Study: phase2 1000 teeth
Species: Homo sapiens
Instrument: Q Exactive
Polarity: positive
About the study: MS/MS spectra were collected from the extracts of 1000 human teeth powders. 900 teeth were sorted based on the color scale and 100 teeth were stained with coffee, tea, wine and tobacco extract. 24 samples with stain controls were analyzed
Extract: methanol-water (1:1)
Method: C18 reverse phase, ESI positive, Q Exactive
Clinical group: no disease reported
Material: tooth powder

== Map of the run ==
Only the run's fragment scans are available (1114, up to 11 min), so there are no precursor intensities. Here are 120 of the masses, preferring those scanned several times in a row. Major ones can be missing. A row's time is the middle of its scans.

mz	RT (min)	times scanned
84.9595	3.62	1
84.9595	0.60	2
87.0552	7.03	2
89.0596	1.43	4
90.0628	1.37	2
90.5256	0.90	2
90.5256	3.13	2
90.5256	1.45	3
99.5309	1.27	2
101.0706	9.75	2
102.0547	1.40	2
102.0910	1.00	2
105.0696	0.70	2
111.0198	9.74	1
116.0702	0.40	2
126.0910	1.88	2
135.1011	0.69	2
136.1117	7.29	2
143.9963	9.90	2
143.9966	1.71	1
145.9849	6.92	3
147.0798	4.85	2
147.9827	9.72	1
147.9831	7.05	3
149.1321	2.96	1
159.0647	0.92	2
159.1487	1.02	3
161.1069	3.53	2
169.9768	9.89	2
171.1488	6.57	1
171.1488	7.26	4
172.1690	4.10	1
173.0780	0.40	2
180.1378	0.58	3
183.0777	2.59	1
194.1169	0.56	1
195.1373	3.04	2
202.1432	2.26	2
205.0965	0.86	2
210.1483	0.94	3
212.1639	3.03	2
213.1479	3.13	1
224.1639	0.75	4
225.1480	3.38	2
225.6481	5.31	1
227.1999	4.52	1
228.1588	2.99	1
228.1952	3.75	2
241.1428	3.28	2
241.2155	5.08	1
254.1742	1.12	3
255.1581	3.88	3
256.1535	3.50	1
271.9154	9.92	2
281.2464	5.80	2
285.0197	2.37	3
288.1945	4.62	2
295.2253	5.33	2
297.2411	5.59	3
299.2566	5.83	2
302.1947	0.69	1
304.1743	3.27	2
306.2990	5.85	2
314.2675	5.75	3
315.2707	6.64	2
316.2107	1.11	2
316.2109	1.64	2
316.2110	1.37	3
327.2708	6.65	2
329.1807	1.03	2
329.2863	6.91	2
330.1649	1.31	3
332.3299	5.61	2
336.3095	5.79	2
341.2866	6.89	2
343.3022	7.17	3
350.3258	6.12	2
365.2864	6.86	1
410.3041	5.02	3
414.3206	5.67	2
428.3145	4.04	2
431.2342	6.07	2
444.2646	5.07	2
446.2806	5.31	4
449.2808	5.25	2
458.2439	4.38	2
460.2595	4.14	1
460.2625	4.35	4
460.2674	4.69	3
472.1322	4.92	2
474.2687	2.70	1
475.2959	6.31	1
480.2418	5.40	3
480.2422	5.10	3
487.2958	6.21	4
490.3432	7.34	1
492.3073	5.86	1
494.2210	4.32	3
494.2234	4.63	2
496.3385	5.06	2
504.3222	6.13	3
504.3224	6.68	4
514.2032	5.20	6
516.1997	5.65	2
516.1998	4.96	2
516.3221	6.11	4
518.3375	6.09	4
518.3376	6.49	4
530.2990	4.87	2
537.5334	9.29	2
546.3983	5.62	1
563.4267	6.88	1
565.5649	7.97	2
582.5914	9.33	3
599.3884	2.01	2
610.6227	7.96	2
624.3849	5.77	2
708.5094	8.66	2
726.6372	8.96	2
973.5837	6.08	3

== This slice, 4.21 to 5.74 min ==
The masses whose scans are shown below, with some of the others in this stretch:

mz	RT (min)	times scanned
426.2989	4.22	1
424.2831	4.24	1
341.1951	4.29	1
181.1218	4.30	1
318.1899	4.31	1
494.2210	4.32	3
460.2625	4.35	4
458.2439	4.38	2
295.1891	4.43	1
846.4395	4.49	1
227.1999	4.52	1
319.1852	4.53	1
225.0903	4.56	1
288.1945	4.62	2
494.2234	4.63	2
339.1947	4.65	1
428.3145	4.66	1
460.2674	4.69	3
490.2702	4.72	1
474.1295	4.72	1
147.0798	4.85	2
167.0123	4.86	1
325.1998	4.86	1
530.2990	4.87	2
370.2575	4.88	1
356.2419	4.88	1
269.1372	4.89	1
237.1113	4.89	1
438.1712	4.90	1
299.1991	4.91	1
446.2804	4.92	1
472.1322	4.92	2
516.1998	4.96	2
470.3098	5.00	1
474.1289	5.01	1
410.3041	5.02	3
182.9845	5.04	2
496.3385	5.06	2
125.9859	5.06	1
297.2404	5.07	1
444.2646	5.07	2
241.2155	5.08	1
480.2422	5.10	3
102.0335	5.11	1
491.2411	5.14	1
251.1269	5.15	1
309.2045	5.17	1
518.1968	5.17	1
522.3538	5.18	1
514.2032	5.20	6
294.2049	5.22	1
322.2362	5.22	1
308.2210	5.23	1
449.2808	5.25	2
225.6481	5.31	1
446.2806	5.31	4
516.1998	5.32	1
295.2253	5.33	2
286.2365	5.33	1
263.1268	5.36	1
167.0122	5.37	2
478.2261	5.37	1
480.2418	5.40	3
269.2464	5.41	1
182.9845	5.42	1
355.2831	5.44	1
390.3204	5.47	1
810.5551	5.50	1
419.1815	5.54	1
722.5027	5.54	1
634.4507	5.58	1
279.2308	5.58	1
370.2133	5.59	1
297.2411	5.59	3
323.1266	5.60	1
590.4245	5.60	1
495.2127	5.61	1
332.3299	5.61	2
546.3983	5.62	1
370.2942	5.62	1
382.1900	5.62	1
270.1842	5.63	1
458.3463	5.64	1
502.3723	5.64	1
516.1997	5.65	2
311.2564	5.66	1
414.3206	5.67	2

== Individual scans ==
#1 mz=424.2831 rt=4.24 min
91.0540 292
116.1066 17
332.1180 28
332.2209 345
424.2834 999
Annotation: Composition C27H38NO3+; not identified further.
Annotated peaks:
- 91.0540 C7H7+
- 116.1066 C6H14NO+
- 332.2209 C20H30NO3+
- 424.2834 C27H38NO3+ (precursor)

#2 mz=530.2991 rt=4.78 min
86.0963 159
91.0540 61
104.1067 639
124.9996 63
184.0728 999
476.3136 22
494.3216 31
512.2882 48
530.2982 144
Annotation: Low-mass fragments fit 104.1067 C5H14NO+, 91.0540 C7H7+, 86.0963 C5H12N+. No formula scored well. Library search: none.

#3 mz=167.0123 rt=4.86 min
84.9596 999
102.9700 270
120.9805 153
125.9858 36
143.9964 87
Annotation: Reads as inorganic or metal-containing ion.

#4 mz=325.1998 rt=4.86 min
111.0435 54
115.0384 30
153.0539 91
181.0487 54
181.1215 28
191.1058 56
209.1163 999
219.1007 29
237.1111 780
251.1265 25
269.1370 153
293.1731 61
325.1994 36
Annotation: Likely formula C18H28O5 ([M+H]+, ion C18H29O5+).
Annotated peaks:
- 111.0435 C6H7O2+
- 153.0539 C8H9O3+
- 181.0487 C9H9O4+
- 191.1058 C12H15O2+
- 209.1163 C12H17O3+
- 237.1111 C13H17O4+
- 269.1370 C14H21O5+
- 293.1731 C17H25O4+
- 325.1994 C18H29O5+ (precursor)

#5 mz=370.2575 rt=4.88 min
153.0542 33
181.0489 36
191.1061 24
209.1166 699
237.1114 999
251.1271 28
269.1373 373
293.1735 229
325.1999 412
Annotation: Best ion formula, uncertain: C20H36NO5+.
Annotated peaks:
- 209.1166 C12H17O3+
- 269.1373 C14H21O5+
- 293.1735 C17H25O4+
- 325.1999 C18H29O5+

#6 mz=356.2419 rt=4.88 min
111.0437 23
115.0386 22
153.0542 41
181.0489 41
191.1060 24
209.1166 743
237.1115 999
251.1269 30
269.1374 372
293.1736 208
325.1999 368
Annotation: Likely formula C19H30O5 ([M+NH4]+, ion C19H34NO5+). This scan alone may not settle the call.
Annotated peaks:
- 153.0542 C8H9O3+
- 181.0489 C9H9O4+
- 209.1166 C12H17O3+
- 269.1374 C14H21O5+
- 293.1736 C17H25O4+
- 325.1999 C18H29O5+

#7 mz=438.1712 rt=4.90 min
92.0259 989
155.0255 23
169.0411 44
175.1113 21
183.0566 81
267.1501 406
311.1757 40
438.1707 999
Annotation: No formula scored well. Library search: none.

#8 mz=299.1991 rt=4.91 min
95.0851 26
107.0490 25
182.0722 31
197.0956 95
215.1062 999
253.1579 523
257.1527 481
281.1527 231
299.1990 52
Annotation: Likely formula C20H26O2 ([M+H]+, ion C20H27O2+).
Candidates for C20H26O2 [M+H]+, with the chance of each:
- 0.27 Cc1cc(O)c(C(C)C)cc1-c1cc(C(C)C)c(O)cc1C
- 0.06 Cc1cc(O)c(-c2c(O)cc(C)cc2C(C)C)c(C(C)C)c1
- 0.06 Cc1cc(-c2cc(C)cc(C(C)C)c2O)c(O)c(C(C)C)c1
- 0.05 Cc1cc(-c2cc(C)c(O)cc2C(C)C)c(C(C)C)cc1O
- 0.04 Cc1cc(-c2cc(C)c(O)c(C(C)C)c2)cc(C(C)C)c1O
- 0.52 none of these
Annotated peaks:
- 197.0956 C14H13O+
- 215.1062 C14H15O2+
- 253.1579 C18H21O+
- 257.1527 C17H21O2+
- 299.1990 C20H27O2+ (precursor)

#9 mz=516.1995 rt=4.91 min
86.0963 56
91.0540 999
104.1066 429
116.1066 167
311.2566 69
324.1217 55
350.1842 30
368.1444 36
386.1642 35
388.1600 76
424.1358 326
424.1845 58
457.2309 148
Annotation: Low-mass fragments fit 104.1066 C5H14NO+, 91.0540 C7H7+, 86.0963 C5H12N+. No formula scored well. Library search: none.

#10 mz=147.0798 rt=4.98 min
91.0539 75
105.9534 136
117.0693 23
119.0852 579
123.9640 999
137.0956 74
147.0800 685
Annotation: Composition C10H11O+; not identified further.

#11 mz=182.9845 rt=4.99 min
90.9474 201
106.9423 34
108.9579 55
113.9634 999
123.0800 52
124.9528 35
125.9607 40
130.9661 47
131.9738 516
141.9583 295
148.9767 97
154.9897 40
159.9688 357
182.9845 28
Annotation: Reads as inorganic or metal-containing ion.

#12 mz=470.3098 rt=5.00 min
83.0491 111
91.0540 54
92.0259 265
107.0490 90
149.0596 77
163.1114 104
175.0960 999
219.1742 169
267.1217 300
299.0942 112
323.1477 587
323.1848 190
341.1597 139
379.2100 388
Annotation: Likely formula C25H40O7 ([M+NH4]+, ion C25H44NO7+).
Candidates for C25H40O7 [M+NH4]+, with the chance of each:
- 0.20 CCC(=O)OCC(CO)(CO)COC(=O)CCc1cc(C(C)(C)C)c(O)c(C(C)(C)C)c1 (in silico)
- 0.80 none of these
Annotated peaks:
- 83.0491 C5H7O+
- 91.0540 C7H7+
- 92.0259 C6H4O+•
- 107.0490 C7H7O+
- 149.0596 C9H9O2+
- 163.1114 C11H15O+
- 175.0960 C8H15O4+
- 219.1742 C15H23O+
- 267.1217 C14H19O5+
- 323.1848 C18H27O5+
- 341.1597 C17H25O7+

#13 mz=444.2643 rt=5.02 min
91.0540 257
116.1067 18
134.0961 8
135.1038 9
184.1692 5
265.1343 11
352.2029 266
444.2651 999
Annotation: Low-mass fragments fit 91.0540 C7H7+. Ranked ion formulas (unconfirmed): C26H39NO3P+, score 0.19. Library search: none.

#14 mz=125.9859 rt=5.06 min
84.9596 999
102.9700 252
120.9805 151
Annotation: Likely calcium adduct ion: CaC3H4NO2+.

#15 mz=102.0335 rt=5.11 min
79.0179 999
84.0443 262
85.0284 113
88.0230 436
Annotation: No formula scored well. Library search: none.

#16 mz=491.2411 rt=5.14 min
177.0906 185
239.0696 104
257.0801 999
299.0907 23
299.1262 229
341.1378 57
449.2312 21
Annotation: Likely formula C30H34O6 ([M+H]+, ion C30H35O6+).
Annotated peaks:
- 177.0906 C11H13O2+
- 239.0696 C15H11O3+
- 257.0801 C15H13O4+
- 299.1262 C18H19O4+
- 341.1378 C20H21O5+

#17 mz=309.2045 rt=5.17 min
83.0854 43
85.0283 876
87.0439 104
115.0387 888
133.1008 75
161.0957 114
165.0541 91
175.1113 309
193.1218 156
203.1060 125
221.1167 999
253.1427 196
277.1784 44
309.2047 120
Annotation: Likely formula C18H28O4 ([M+H]+, ion C18H29O4+).
Annotated peaks:
- 83.0854 C6H11+
- 85.0283 C4H5O2+
- 87.0439 C4H7O2+
- 115.0387 C5H7O3+
- 133.1008 C10H13+
- 161.0957 C11H13O+
- 165.0541 C9H9O3+
- 175.1113 C12H15O+
- 193.1218 C12H17O2+
- 221.1167 C13H17O3+
- 253.1427 C14H21O4+
- 277.1784 C17H25O3+
- 309.2047 C18H29O4+ (precursor)

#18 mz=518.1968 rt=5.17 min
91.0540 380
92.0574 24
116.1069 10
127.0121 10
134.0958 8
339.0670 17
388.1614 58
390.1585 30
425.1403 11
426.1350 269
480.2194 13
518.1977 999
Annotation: Low-mass fragments fit 91.0540 C7H7+. Ranked ion formulas (unconfirmed): C21H32N3O12+, score 0.27. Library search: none.

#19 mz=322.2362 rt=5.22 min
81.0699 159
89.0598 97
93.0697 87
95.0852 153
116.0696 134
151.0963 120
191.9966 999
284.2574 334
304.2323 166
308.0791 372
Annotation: Best ion formula, uncertain: C19H32NO3+. This scan alone may not settle the call.

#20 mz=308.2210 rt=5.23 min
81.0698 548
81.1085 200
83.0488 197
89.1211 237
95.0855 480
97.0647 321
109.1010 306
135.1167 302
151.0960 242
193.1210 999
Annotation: Ranked ion formulas (unconfirmed): C18H30NO3+, score 0.80. Top candidate: [M+H]+ of C18H29NO3. Assuming C18H30NO3+: fragment formulas: 193.1210 C12H17O2+, 135.1167 C10H15+, 109.1010 C8H13+, 97.0647 C6H9O+, 95.0855 C7H11+, 83.0488 C5H7O+, 81.0698 C6H9+. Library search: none.

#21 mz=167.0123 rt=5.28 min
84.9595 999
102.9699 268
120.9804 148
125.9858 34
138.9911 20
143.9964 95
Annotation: Reads as inorganic or metal-containing ion.

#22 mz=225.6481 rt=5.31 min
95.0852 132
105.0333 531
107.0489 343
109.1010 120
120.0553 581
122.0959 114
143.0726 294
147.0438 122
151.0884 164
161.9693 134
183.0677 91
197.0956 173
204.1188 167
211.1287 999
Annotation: No formula scored well. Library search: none.

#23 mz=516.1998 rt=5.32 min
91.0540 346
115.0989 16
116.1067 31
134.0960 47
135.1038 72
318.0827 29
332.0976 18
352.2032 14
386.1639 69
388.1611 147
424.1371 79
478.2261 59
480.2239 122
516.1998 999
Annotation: Losses from the precursor: HCl to 480.2239. Low-mass fragments fit 134.0960 C9H12N+, 91.0540 C7H7+. No formula scored well. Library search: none.

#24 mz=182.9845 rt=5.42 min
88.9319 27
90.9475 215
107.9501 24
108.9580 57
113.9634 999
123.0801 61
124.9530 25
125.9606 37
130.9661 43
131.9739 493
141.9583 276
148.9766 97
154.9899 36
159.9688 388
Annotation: Reads as inorganic or metal-containing ion.

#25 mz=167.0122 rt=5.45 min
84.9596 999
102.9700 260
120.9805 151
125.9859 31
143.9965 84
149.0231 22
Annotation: Reads as inorganic or metal-containing ion.

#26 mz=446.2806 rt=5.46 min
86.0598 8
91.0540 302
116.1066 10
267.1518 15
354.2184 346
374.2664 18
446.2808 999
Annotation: Tentatively Strepthonium A, CC(C)(C)CC(C)(C)c1ccc(OCCOCC[N+](C)(C)Cc2ccccc2)c(Cl)c1 (C27H41ClNO2, [M]+). Class: Benzene and substituted derivatives.
Candidates for C27H41ClNO2 [M]+, with the chance of each:
- 0.65 Strepthonium A, CC(C)(C)CC(C)(C)c1ccc(OCCOCC[N+](C)(C)Cc2ccccc2)c(Cl)c1
- 0.35 none of these
Annotated peaks:
- 91.0540 C7H7+
- 267.1518 C16H24ClO+
- 354.2184 C20H33ClNO2+
- 446.2808 C27H41ClNO2+ (precursor)

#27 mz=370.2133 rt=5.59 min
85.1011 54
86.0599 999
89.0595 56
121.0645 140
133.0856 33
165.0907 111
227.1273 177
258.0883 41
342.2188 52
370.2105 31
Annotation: Low-mass fragments fit 89.0595 C4H9O2+, 86.0599 C4H8NO+, 85.1011 C6H13+. Ranked ion formulas (unconfirmed): C19H33NO4P+, score 0.34. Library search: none.

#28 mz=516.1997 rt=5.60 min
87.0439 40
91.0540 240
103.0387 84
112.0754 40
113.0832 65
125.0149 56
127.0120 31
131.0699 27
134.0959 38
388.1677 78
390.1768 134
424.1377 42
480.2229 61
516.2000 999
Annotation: Losses from the precursor: HCl to 480.2229. Low-mass fragments fit 134.0959 C9H12N+, 103.0387 C4H7O3+, 91.0540 C7H7+, 87.0439 C4H7O2+. No formula scored well. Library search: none.

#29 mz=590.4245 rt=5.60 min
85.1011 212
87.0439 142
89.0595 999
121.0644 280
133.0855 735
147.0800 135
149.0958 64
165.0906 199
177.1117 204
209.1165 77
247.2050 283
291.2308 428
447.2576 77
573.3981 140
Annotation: Tentatively CCCCCCCCCc1ccc(OCCOCCOCCOCCOCCOCCOCCOCCO)cc1 or a related isomer (C31H56O9, [M+NH4]+). Class: Phenol ethers.
Candidates for C31H56O9 [M+NH4]+, with the chance of each:
- 0.30 CCCCCCCCCc1ccc(OCCOCCOCCOCCOCCOCCOCCOCCO)cc1
- 0.20 CCCCCCC(C)(C)c1ccc(OCCOCCOCCOCCOCCOCCOCCOCCO)cc1
- 0.50 none of these
Annotated peaks:
- 85.1011 C6H13+
- 87.0439 C4H7O2+
- 121.0644 C8H9O+
- 147.0800 C10H11O+
- 149.0958 C10H13O+
- 165.0906 C10H13O2+
- 209.1165 C12H17O3+
- 247.2050 C17H27O+
- 291.2308 C19H31O2+
- 447.2576 C22H39O9+
- 573.3981 C31H57O9+

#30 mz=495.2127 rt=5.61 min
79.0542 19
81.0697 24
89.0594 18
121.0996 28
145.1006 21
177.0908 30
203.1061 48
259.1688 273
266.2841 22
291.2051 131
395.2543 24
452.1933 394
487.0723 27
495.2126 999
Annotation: Low-mass fragments fit 145.1006 C11H13+, 81.0697 C6H9+. No formula scored well. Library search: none.

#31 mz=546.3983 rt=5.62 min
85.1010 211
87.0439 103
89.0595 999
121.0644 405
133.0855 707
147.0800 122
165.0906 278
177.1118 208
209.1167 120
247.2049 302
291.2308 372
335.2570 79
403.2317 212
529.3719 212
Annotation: Tentatively CCCCCCCCCc1ccc(OCCOCCOCCOCCOCCOCCOCCO)cc1 or a related isomer (C29H52O8, [M+NH4]+). Class: Benzene and substituted derivatives.
Candidates for C29H52O8 [M+NH4]+, with the chance of each:
- 0.22 CCCCCCCCCc1ccc(OCCOCCOCCOCCOCCOCCOCCO)cc1
- 0.18 CCCCCCC(C)(C)c1ccc(OCCOCCOCCOCCOCCOCCOCCO)cc1
- 0.60 none of these
Annotated peaks:
- 85.1010 C6H13+
- 87.0439 C4H7O2+
- 121.0644 C8H9O+
- 147.0800 C10H11O+
- 165.0906 C10H13O2+
- 209.1167 C12H17O3+
- 247.2049 C17H27O+
- 291.2308 C19H31O2+
- 403.2317 C20H35O8+
- 529.3719 C29H53O8+

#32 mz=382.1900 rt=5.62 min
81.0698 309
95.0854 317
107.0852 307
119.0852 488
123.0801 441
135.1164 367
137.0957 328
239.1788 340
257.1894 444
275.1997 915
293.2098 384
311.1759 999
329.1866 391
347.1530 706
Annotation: Losses from the precursor: H2O + NH3 to 347.1530. Low-mass fragments fit 135.1164 C10H15+, 119.0852 C9H11+, 107.0852 C8H11+, 95.0854 C7H11+, 81.0698 C6H9+. Ranked ion formulas (unconfirmed): C22H25FN3O2+, score 0.09. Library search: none.

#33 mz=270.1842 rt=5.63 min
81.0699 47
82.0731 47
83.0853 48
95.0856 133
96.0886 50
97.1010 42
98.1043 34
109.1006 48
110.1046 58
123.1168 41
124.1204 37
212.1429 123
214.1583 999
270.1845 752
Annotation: Likely formula C18H23NO ([M+H]+, ion C18H24NO+). Class: Indoles and derivatives.
Annotated peaks:
- 81.0699 C6H9+
- 83.0853 C6H11+
- 95.0856 C7H11+
- 97.1010 C7H13+
- 109.1006 C8H13+
- 123.1168 C9H15+
- 212.1429 C15H18N+
- 214.1583 C15H20N+
- 270.1845 C18H24NO+ (precursor)

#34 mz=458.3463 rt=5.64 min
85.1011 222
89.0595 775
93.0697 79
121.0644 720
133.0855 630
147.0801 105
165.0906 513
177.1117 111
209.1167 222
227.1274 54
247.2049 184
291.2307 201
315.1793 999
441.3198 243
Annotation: Likely formula C25H44O6 ([M+NH4]+, ion C25H48NO6+). Class: Benzene and substituted derivatives.
Candidates for C25H44O6 [M+NH4]+, with the chance of each:
- 0.28 CCCCCCC(C)(C)c1ccc(OCCOCCOCCOCCOCCO)cc1
- 0.14 CCCCCCCCCc1ccc(OCCOCCOCCOCCOCCO)cc1
- 0.58 none of these
Annotated peaks:
- 85.1011 C6H13+
- 93.0697 C7H9+
- 121.0644 C8H9O+
- 147.0801 C10H11O+
- 165.0906 C10H13O2+
- 209.1167 C12H17O3+
- 227.1274 C12H19O4+
- 247.2049 C17H27O+
- 315.1793 C16H27O6+
- 441.3198 C25H45O6+

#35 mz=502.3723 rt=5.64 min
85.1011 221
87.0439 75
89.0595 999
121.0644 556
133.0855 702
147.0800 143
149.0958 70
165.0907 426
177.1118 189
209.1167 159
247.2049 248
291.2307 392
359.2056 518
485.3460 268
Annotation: Likely formula C27H48O7 ([M+NH4]+, ion C27H52NO7+). Class: Benzene and substituted derivatives.
Candidates for C27H48O7 [M+NH4]+, with the chance of each:
- 0.21 CCCCCCC(C)(C)c1ccc(OCCOCCOCCOCCOCCOCCO)cc1
- 0.14 CCCCCCCCCc1ccc(OCCOCCOCCOCCOCCOCCO)cc1
- 0.65 none of these
Annotated peaks:
- 85.1011 C6H13+
- 87.0439 C4H7O2+
- 121.0644 C8H9O+
- 147.0800 C10H11O+
- 149.0958 C10H13O+
- 165.0907 C10H13O2+
- 209.1167 C12H17O3+
- 247.2049 C17H27O+
- 359.2056 C18H31O7+
- 485.3460 C27H49O7+

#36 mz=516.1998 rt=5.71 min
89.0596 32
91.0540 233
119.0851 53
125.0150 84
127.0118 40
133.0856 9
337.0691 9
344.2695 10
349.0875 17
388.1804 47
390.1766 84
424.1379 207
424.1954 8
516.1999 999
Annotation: Low-mass fragments fit 119.0851 C9H11+, 91.0540 C7H7+, 89.0596 C4H9O2+. No formula scored well. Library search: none.

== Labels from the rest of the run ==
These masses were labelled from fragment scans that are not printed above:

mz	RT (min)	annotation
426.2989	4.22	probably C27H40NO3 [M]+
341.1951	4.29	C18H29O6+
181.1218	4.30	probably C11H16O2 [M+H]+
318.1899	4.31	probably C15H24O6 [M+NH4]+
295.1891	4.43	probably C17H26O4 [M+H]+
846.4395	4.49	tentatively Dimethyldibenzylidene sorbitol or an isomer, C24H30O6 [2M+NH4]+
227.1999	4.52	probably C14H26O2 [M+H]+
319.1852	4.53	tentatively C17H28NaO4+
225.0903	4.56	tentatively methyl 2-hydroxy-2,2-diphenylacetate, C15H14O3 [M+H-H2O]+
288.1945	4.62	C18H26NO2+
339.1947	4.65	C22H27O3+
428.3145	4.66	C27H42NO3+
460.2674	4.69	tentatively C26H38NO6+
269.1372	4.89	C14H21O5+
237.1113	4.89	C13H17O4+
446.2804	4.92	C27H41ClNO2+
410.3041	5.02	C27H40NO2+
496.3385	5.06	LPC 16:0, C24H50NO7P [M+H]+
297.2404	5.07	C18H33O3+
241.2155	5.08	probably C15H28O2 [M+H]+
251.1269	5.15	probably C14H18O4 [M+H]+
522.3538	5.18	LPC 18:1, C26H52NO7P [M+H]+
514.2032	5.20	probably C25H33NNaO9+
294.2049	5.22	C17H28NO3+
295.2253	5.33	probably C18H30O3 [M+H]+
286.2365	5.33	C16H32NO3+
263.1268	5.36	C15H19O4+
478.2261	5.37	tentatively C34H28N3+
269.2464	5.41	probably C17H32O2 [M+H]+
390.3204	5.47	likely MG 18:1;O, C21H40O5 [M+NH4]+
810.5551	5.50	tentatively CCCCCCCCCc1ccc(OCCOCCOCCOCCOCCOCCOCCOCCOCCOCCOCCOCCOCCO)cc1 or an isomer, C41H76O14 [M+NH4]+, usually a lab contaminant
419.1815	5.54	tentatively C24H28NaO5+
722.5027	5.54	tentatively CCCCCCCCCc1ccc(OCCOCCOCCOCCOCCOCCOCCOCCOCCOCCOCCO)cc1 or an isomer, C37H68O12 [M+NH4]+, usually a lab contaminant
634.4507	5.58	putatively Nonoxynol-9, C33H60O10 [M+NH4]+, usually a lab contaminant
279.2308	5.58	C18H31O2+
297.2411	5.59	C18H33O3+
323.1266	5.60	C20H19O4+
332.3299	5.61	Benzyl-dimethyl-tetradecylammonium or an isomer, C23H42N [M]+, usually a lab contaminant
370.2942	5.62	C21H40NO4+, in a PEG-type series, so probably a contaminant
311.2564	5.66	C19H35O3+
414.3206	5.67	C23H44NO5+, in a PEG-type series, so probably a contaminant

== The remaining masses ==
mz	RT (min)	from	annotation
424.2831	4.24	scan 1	C27H38NO3+
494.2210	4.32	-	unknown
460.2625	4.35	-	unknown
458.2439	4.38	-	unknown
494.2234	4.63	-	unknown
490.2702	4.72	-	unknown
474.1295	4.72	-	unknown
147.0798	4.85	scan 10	probably C10H11O+
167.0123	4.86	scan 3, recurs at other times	probably an inorganic or metal-containing ion (perhaps background, or a peak's tail)
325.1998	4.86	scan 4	probably C18H28O5 [M+H]+
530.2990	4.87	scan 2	unknown
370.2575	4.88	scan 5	tentatively C20H36NO5+
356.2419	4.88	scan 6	probably C19H30O5 [M+NH4]+
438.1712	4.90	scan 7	unknown
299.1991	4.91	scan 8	probably C20H26O2 [M+H]+
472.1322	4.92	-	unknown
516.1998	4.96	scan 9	unknown
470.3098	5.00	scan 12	probably C25H40O7 [M+NH4]+
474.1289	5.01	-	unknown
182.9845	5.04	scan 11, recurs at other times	probably an inorganic or metal-containing ion (perhaps background, or a peak's tail)
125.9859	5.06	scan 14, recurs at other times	probably a calcium adduct ion (perhaps background, or a peak's tail)
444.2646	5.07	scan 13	unknown
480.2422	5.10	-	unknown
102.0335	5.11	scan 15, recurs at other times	unknown (perhaps background, or a peak's tail)
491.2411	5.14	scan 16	probably C30H34O6 [M+H]+
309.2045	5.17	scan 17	probably C18H28O4 [M+H]+
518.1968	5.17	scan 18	unknown
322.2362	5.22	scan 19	tentatively C19H32NO3+
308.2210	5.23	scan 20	unknown
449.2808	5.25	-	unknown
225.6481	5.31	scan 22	unknown
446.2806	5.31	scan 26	tentatively Strepthonium A, C27H41ClNO2 [M]+
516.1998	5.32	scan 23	unknown
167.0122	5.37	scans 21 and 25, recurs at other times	probably an inorganic or metal-containing ion (perhaps background, or a peak's tail)
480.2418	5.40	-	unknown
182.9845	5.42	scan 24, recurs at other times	probably an inorganic or metal-containing ion (perhaps background, or a peak's tail)
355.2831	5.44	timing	probably [M+H-H2O]+ of the molecule that gives 390.3204 (likely MG 18:1;O)
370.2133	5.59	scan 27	unknown
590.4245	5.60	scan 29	tentatively CCCCCCCCCc1ccc(OCCOCCOCCOCCOCCOCCOCCOCCO)cc1 or an isomer, C31H56O9 [M+NH4]+, usually a lab contaminant
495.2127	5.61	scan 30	unknown
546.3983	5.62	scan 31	tentatively CCCCCCCCCc1ccc(OCCOCCOCCOCCOCCOCCOCCO)cc1 or an isomer, C29H52O8 [M+NH4]+, usually a lab contaminant
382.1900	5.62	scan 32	unknown
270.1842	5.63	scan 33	probably C18H23NO [M+H]+
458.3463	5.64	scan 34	probably C25H44O6 [M+NH4]+, in a PEG-type series, so probably a contaminant
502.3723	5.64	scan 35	probably C27H48O7 [M+NH4]+, in a PEG-type series, so probably a contaminant
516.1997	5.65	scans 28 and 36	unknown

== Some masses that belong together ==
- At 5.47 min, 2 masses probably come from one molecule, likely MG 18:1;O (C21H40O5): 390.3204 [M+NH4]+ and 355.2831 [M+H-H2O]+.